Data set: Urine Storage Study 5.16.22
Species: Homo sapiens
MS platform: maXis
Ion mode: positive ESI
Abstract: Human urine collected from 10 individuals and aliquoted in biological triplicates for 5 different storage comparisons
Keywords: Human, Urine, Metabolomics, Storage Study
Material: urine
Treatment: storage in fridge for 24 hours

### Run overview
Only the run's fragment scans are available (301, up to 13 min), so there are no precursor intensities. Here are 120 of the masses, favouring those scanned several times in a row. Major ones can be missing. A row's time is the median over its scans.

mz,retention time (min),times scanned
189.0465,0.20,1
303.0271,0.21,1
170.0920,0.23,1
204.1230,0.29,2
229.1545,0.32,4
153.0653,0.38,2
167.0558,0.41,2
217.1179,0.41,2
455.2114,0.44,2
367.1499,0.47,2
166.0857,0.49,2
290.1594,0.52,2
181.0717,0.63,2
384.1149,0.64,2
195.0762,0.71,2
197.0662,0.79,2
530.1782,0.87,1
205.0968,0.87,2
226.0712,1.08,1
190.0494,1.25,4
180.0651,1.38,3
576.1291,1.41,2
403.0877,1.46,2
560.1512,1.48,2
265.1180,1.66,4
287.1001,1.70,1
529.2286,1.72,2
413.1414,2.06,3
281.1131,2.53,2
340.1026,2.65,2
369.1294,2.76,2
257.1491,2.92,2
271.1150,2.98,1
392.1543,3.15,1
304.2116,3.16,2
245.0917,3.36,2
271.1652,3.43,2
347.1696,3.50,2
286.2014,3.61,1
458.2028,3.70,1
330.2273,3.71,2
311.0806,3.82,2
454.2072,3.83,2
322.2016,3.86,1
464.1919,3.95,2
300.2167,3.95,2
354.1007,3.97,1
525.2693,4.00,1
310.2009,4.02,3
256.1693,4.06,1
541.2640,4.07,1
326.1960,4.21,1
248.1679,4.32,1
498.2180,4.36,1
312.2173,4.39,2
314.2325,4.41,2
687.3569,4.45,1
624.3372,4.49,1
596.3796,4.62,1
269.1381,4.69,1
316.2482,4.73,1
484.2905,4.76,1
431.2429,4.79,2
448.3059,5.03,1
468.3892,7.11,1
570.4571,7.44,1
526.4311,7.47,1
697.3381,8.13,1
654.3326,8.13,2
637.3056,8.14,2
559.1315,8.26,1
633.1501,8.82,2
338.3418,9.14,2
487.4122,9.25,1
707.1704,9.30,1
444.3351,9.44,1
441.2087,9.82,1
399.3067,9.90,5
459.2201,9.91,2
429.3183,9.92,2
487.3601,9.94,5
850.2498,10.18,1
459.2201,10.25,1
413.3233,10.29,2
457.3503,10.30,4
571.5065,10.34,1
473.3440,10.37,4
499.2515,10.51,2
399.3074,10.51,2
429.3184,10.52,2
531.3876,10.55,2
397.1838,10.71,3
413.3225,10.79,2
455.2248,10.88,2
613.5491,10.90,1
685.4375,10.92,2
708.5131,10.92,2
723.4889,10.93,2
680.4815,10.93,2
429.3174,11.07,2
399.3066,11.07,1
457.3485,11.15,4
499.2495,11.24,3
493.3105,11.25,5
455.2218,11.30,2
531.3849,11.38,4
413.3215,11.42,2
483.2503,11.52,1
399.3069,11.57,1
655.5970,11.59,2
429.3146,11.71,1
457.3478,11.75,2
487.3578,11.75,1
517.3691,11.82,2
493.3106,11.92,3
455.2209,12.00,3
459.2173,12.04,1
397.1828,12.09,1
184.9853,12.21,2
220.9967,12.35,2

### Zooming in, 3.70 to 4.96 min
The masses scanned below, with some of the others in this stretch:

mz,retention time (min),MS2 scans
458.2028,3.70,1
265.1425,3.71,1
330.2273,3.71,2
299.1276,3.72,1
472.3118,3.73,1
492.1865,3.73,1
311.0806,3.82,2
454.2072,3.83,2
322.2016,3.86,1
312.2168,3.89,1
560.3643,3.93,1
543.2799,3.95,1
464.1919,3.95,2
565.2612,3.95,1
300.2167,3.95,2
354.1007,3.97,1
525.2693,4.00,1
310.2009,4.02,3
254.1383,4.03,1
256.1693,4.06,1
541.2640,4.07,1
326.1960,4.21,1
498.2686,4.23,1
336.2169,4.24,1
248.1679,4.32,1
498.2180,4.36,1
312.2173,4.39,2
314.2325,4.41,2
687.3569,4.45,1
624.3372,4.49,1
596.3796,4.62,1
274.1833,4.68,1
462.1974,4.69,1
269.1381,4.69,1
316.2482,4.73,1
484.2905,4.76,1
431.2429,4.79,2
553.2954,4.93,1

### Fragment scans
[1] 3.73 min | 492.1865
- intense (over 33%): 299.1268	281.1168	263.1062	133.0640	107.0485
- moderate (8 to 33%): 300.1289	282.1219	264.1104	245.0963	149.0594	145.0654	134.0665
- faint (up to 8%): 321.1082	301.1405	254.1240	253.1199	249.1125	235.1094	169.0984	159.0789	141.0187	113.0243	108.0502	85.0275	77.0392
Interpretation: Tentatively Enterolactone 3''-glucuronide, O=C1OCC(Cc2cccc(OC3OC(C(=O)O)C(O)C(O)C3O)c2)C1Cc1cccc(O)c1 or a related isomer (C24H26O10, [M+NH4]+). Estimated probability 0.52. Class: Lignan glycosides.
Possible structures for C24H26O10 [M+NH4]+ (probability): Enterolactone 3''-glucuronide, O=C1OCC(Cc2cccc(OC3OC(C(=O)O)C(O)C(O)C3O)c2)C1Cc1cccc(O)c1 0.26; Enterolactone 3'-glucuronide, O=C1OCC(Cc2cccc(O)c2)C1Cc1cccc(OC2OC(C(=O)O)C(O)C(O)C2O)c1 0.24; something else 0.50
Peak assignments: 107.0485 C7H7O+; 133.0640 C9H9O+; 149.0594 C9H9O2+; 159.0789 C11H11O+; 263.1062 C18H15O2+; 281.1168 C18H17O3+; 299.1268 C18H19O4+ (C6H11NO6 lost)

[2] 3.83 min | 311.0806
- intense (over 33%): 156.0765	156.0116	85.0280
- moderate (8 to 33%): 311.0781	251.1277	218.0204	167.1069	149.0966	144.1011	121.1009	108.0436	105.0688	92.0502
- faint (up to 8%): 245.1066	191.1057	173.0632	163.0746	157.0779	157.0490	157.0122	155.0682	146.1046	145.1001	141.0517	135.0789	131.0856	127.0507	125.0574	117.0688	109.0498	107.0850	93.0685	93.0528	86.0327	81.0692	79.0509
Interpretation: Tentatively Sulfadimethoxine, COc1cc(NS(=O)(=O)c2ccc(N)cc2)nc(OC)n1 (C12H14N4O4S, [M+H]+). Estimated probability 0.57. Class: Benzene and substituted derivatives.
Possible structures for C12H14N4O4S [M+H]+ (probability): Sulfadimethoxine, COc1cc(NS(=O)(=O)c2ccc(N)cc2)nc(OC)n1 0.57; sulphamoprine, COc1cc(OC)nc(NS(=O)(=O)c2ccc(N)cc2)n1 0.15; Sulfadoxine, COc1ncnc(NS(=O)(=O)c2ccc(N)cc2)c1OC 0.10; something else 0.18
Peak assignments: 85.0280 C4H5O2+; 105.0688 C8H9+; 108.0436 C6H6NO+; 117.0688 C9H9+ (C3H6N4O4S lost); 121.1009 C9H13+ (C3H2N4O4S lost); 127.0507 C5H7N2O2+ (C7H8N2O2S lost); 131.0856 C10H11+ (C2H4N4O4S lost); 156.0116 C6H6NO2S+ (C6H9N3O2 lost); 156.0765 C6H10N3O2+ (C6H5NO2S lost); 157.0490 C7H9O4+ (C5H6N4S lost); 163.0746 C10H11O2+ (C2H4N4O2S lost); 167.1069 C10H15O2+ (C2N4O2S lost); 173.0632 C8H13O2S+ (C4H2N4O2 lost); 311.0781 precursor

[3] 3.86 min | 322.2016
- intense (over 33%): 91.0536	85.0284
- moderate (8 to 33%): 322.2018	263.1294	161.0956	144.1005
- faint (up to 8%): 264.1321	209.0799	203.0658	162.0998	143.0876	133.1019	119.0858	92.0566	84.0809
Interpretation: C18H28NO4+; most likely C18H27NO4 as [M+H]+. No structure assigned. Estimated probability 0.84. Class: Fatty Acyls.
Peak assignments: 85.0284 C4H5O2+; 91.0536 C7H7+; 119.0858 C9H11+; 144.1005 C7H14NO2+ (C11H14O2 lost); 161.0956 C11H13O+ (C7H15NO3 lost); 322.2018 precursor

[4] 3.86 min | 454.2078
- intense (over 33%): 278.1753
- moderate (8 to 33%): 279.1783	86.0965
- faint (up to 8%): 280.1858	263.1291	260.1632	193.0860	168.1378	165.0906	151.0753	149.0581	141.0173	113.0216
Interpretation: C22H32NO9+; most likely C22H31NO9 as [M+H]+. No structure assigned.

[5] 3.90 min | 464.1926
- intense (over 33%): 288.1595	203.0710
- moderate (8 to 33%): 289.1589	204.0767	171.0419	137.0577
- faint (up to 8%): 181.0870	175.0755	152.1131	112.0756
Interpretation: C23H30NO9+; most likely C23H29NO9 as [M+H]+. No structure assigned.

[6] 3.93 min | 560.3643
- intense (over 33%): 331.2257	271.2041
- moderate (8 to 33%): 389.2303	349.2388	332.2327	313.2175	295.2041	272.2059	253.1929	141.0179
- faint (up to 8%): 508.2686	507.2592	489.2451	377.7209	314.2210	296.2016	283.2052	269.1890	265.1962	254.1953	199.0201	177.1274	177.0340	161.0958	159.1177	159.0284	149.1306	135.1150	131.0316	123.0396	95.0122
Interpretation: Composition C25H54NO12+; not identified further. This scan alone may not settle the call. Much of the strong signal is not assigned to this ion.

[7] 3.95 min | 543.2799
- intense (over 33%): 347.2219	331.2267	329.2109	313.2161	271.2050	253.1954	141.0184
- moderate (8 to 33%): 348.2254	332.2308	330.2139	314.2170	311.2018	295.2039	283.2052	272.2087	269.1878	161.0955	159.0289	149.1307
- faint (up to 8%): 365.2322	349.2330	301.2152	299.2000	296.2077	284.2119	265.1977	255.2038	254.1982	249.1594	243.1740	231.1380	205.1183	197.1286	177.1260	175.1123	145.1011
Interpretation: C27H43O11+; most likely C27H42O11 as [M+H]+. No structure assigned. Estimated probability 0.93. Class: Steroids and steroid derivatives.
Possible structures for C27H42O11 [M+H]+ (probability): CC12CCC(OC3OC(C(=O)O)C(O)C(O)C3O)CC1CCC1C2C(=O)CC2(C)C1CCC2(O)C(O)CO 0.23; Cortolone-3-glucuronide, CC12CC(OC3OC(C(=O)O)C(O)C(O)C3O)CCC1CCC1C2C(=O)CC2(C)C1CCC2(O)C(O)CO 0.13; CC12CCC(O)CC1CCC1C2C(O)CC2(C)C1CCC2(O)C(=O)COC1OC(C(=O)O)C(O)C(O)C1O 0.05; something else 0.59
Peak assignments: 141.0184 C6H5O4+; 145.1011 C11H13+; 159.0289 C6H7O5+; 161.0955 C11H13O+; 177.1260 C12H17O+; 231.1380 C15H19O2+; 243.1740 C17H23O+; 269.1878 C19H25O+; 271.2050 C19H27O+; 283.2052 C20H27O+; 295.2039 C21H27O+; 299.2000 C20H27O2+; 301.2152 C20H29O2+; 313.2161 C21H29O2+; 329.2109 C21H29O3+; 331.2267 C21H31O3+; 347.2219 C21H31O4+ (C6H12O7 lost); 365.2322 C21H33O5+ (C6H10O6 lost)

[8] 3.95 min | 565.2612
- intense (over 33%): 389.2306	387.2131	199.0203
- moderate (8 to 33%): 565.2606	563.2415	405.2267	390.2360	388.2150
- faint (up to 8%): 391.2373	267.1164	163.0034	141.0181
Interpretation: Appears at about the same time as scan 7, and together they fit one molecule, C27H42O11, as [M+H]+ there and [M+Na]+ here. That would make the ion C27H42NaO11+.
Possible structures for C27H42O11 [M+Na]+ (probability): Cortolone-3-glucuronide, CC12CC(OC3OC(C(=O)O)C(O)C(O)C3O)CCC1CCC1C2C(=O)CC2(C)C1CCC2(O)C(O)CO 0.46; CC12CCC(O)CC1CCC1C2C(O)CC2(C)C1CCC2(O)C(=O)COC1OC(C(=O)O)C(O)C(O)C1O 0.06; CC12CCC(OC3OC(C(=O)O)C(O)C(O)C3O)CC1CCC1C2C(O)CC2(C)C1CCC2(O)C(=O)CO 0.04; something else 0.44
Peak assignments: 141.0181 C6H5O4+; 199.0203 C6H8NaO6+; 267.1164 C21H15+; 387.2131 C21H32NaO5+ (C6H10O6 lost); 389.2306 C23H33O5+ (C4H9NaO6 lost); 405.2267 C23H33O6+ (C4H9NaO5 lost); 565.2606 precursor

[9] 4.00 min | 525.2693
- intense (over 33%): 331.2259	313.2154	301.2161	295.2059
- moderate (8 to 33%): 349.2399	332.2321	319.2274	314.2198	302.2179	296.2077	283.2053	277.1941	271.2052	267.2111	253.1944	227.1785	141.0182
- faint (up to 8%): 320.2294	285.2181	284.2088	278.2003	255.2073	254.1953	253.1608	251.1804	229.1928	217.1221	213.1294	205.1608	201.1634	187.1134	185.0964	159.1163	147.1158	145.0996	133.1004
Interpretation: C27H41O10+; most likely C27H40O10 as [M+H]+. No structure assigned. Estimated probability 0.79. Class: Steroids and steroid derivatives.
Possible structures for C27H40O10 [M+H]+ (probability): CC12CC(=O)C3C(CCC4CC(O)CCC43C)C1CCC2C(=O)COC1OC(C(=O)O)C(O)C(O)C1O 0.08; CC12CC(=O)C3C(CCC4CC(OC5OC(C(=O)O)C(O)C(O)C5O)CCC43C)C1CCC2C(=O)CO 0.07; CC12CCC(=O)CC1CCC1C2CCC2(C)C1CCC2(O)C(=O)COC1OC(C(=O)O)C(O)C(O)C1O (in silico) 0.03; something else 0.82
Peak assignments: 133.1004 C10H13+; 141.0182 C6H5O4+; 147.1158 C11H15+; 159.1163 C12H15+; 201.1634 C15H21+; 227.1785 C17H23+; 253.1944 C19H25+; 271.2052 C19H27O+; 277.1941 C21H25+; 283.2053 C20H27O+; 301.2161 C20H29O2+; 313.2154 C21H29O2+; 331.2259 C21H31O3+ (C6H10O7 lost)

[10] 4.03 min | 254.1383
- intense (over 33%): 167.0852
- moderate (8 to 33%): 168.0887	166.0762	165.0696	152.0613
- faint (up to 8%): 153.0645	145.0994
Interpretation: Composition C13H20NO4+; not identified further.

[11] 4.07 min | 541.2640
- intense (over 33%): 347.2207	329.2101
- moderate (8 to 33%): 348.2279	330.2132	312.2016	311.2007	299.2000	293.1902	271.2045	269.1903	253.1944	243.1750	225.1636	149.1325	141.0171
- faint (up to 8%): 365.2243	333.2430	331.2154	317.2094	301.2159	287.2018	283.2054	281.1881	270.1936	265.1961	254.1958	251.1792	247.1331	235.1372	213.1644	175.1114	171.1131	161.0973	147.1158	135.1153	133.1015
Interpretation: Tentatively CC12CCC(OC3OC(C(=O)O)C(O)C(O)C3O)CC1CCC1C2C(=O)CC2(C)C1CCC2(O)C(=O)CO or a related isomer (C27H40O11, [M+H]+). Estimated probability 0.51. Class: Steroids and steroid derivatives.
Possible structures for C27H40O11 [M+H]+ (probability): CC12CCC(OC3OC(C(=O)O)C(O)C(O)C3O)CC1CCC1C2C(=O)CC2(C)C1CCC2(O)C(=O)CO 0.33; CC12CCC(O)CC1CCC1C2C(=O)CC2(C)C1CCC2(O)C(=O)COC1OC(C(=O)O)C(O)C(O)C1O 0.23; something else 0.44
Peak assignments: 141.0171 C6H5O4+; 147.1158 C11H15+; 149.1325 C11H17+; 175.1114 C12H15O+; 225.1636 C17H21+; 251.1792 C19H23+; 253.1944 C19H25+; 271.2045 C19H27O+; 281.1881 C20H25O+; 283.2054 C20H27O+; 299.2000 C20H27O2+; 301.2159 C20H29O2+; 311.2007 C21H27O2+; 317.2094 C20H29O3+; 329.2101 C21H29O3+; 347.2207 C21H31O4+ (C6H10O7 lost); 348.2279 C21H32O4+•

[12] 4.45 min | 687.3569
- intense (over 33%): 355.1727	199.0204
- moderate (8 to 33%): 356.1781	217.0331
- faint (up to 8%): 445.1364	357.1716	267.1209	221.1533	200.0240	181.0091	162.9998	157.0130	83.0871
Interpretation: Tentative composition C32H56NaO14+. Estimated probability 0.86. Class: Organooxygen compounds.
Peak assignments: 181.0091 C6H6NaO5+; 199.0204 C6H8NaO6+; 217.0331 C8H9O7+

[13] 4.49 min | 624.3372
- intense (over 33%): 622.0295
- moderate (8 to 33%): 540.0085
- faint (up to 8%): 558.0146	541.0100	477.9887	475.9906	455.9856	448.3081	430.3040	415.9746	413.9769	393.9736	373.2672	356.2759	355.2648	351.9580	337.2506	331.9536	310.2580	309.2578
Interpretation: Tentative composition C32H50NO11+. This scan alone may not settle the call. Much of the strong signal is not assigned to this ion.

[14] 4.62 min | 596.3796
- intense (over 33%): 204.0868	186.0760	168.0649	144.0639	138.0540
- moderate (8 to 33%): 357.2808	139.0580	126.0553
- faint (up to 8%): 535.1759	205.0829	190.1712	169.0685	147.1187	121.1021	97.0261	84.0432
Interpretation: Tentatively CC(=O)NC1C(OC2CC3C4CCC(C(C)CCC(=O)O)C4(C)CCC3C3(C)CCC(O)CC23)OC(CO)C(O)C1O or a related isomer (C32H53NO9, [M+H]+). Estimated probability 0.52. Class: Steroids and steroid derivatives.
Possible structures for C32H53NO9 [M+H]+ (probability): CC(=O)NC1C(OC2CC3C4CCC(C(C)CCC(=O)O)C4(C)CCC3C3(C)CCC(O)CC23)OC(CO)C(O)C1O 0.11; CC(=O)NC1C(OC2CCC3(C)C(C2)CC(O)C2C3CCC3(C)C(C(C)CCC(=O)O)CCC23)OC(CO)C(O)C1O 0.08; CC(=O)NC1C(OC2CC3CC(O)CCC3(C)C3CCC4(C)C(C(C)CCC(=O)O)CCC4C23)OC(CO)C(O)C1O 0.05; CC(=O)NC1C(OC2CCC3(C)C(CCC4C3CC(O)C3(C)C(C(C)CCC(=O)O)CCC43)C2)OC(CO)C(O)C1O 0.05; CC(=O)NC1C(OC2CCC3(C)C(C2)C(O)CC2C4CCC(C(C)CCC(=O)O)C4(C)CCC23)OC(CO)C(O)C1O 0.04; something else 0.67
Peak assignments: 84.0432 C4H6NO+; 126.0553 C6H8NO2+; 138.0540 C7H8NO2+; 168.0649 C8H10NO3+; 186.0760 C8H12NO4+; 204.0868 C8H14NO5+

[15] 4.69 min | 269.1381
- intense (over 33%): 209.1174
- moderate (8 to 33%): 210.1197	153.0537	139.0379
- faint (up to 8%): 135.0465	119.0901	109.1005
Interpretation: Tentatively CCCCCc1oc(CCC(=O)O)c(C(=O)O)c1C (C14H20O5, [M+H]+). Estimated probability 0.53.
Possible structures for C14H20O5 [M+H]+ (probability): CCCCCc1oc(CCC(=O)O)c(C(=O)O)c1C 0.53; something else 0.47
Peak assignments: 109.1005 C8H13+ (C6H8O5 lost); 139.0379 C7H7O3+ (C7H14O2 lost); 153.0537 C8H9O3+ (C6H12O2 lost); 209.1174 C12H17O3+ (C2H4O2 lost)

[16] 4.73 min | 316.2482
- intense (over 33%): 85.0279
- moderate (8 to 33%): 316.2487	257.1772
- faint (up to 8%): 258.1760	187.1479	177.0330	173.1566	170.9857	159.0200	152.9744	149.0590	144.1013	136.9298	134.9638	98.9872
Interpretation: Composition C17H34NO4+; not identified further. Estimated probability 0.98. Class: Fatty Acyls. This scan alone may not settle the call.
Peak assignments: 85.0279 C4H5O2+; 144.1013 C7H14NO2+ (C10H20O2 lost); 316.2487 precursor

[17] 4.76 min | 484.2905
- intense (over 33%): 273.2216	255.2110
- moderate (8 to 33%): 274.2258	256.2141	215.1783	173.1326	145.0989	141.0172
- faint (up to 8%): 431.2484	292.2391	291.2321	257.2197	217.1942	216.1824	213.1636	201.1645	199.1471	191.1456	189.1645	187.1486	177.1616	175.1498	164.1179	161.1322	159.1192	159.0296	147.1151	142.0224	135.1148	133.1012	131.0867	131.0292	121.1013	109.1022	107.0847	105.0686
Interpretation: Composition C25H42NO8+; not identified further.

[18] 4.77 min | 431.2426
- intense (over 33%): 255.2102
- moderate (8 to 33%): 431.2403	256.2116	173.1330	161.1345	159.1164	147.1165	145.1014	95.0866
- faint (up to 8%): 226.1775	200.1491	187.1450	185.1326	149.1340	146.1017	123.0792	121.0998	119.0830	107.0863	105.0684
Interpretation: Composition C25H35O6+; not identified further. Estimated probability 0.96. Class: Steroids and steroid derivatives. This scan alone may not settle the call.
Peak assignments: 121.0998 C9H13+; 145.1014 C11H13+; 147.1165 C11H15+; 159.1164 C12H15+; 185.1326 C14H17+; 255.2102 C19H27+ (C6H8O6 lost); 431.2403 precursor

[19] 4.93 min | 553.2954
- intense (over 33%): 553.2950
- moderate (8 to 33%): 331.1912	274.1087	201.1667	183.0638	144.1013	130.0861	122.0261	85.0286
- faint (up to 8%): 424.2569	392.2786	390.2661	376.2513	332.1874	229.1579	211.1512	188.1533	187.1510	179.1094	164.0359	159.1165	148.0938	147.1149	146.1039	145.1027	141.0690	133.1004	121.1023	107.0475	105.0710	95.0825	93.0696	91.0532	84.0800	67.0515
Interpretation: By mass alone: 159.1165 C12H15+, 144.1013 C7H14NO2+, 141.0690 C11H9+, 133.1004 C10H13+, 130.0861 C6H12NO2+, 93.0696 C7H9+, 91.0532 C7H7+, 85.0286 C4H5O2+, 84.0800 C5H10N+.

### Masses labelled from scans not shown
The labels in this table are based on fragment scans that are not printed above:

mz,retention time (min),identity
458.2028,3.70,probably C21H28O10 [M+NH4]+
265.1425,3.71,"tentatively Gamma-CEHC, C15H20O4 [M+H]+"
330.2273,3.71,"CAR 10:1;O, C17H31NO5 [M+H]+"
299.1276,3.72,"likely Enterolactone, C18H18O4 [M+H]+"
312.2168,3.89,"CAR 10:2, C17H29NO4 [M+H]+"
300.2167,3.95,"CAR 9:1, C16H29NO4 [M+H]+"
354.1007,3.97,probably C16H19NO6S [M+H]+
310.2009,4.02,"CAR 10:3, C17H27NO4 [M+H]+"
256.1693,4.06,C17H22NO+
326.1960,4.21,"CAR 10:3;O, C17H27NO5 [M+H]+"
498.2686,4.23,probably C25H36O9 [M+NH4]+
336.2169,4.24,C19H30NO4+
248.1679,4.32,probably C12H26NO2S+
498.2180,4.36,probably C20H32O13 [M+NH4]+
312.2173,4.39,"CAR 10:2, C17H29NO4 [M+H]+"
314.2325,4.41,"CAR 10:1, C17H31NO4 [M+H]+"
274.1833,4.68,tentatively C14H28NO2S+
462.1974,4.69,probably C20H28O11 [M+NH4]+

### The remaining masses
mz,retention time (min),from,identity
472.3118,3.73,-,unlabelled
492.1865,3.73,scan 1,"tentatively Enterolactone 3''-glucuronide or an isomer, C24H26O10 [M+NH4]+"
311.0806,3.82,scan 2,"tentatively Sulfadimethoxine, C12H14N4O4S [M+H]+, often an added standard"
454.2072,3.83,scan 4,probably C22H31NO9 [M+H]+
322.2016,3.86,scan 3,probably C18H27NO4 [M+H]+
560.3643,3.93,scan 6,probably C25H54NO12+ (the spectrum may be mixed)
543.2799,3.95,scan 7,probably C27H42O11 [M+H]+
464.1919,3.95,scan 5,probably C23H29NO9 [M+H]+
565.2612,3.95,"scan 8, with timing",probably [M+Na]+ of the molecule that gives 543.2799 (C27H42O11)
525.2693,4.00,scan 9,probably C27H40O10 [M+H]+
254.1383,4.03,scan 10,probably C13H20NO4+
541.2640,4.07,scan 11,"tentatively CC12CCC(OC3OC(C(=O)O)C(O)C(O)C3O)CC1CCC1C2C(=O)CC2(C)C1CCC2(O)C(=O)CO or an isomer, C27H40O11 [M+H]+"
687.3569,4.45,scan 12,tentatively C32H56NaO14+
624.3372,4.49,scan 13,tentatively C32H50NO11+ (the spectrum may be mixed)
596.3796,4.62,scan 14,"tentatively CC(=O)NC1C(OC2CC3C4CCC(C(C)CCC(=O)O)C4(C)CCC3C3(C)CCC(O)CC23)OC(CO)C(O)C1O or an isomer, C32H53NO9 [M+H]+"
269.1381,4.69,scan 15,"tentatively CCCCCc1oc(CCC(=O)O)c(C(=O)O)c1C, C14H20O5 [M+H]+"
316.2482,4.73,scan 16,probably C17H34NO4+
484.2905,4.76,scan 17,probably C25H42NO8+
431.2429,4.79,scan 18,probably C25H35O6+
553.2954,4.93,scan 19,unlabelled

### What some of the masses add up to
- At 3.95 min, 2 masses probably come from one molecule, C27H42O11: 543.2799 [M+H]+ and 565.2612 [M+Na]+.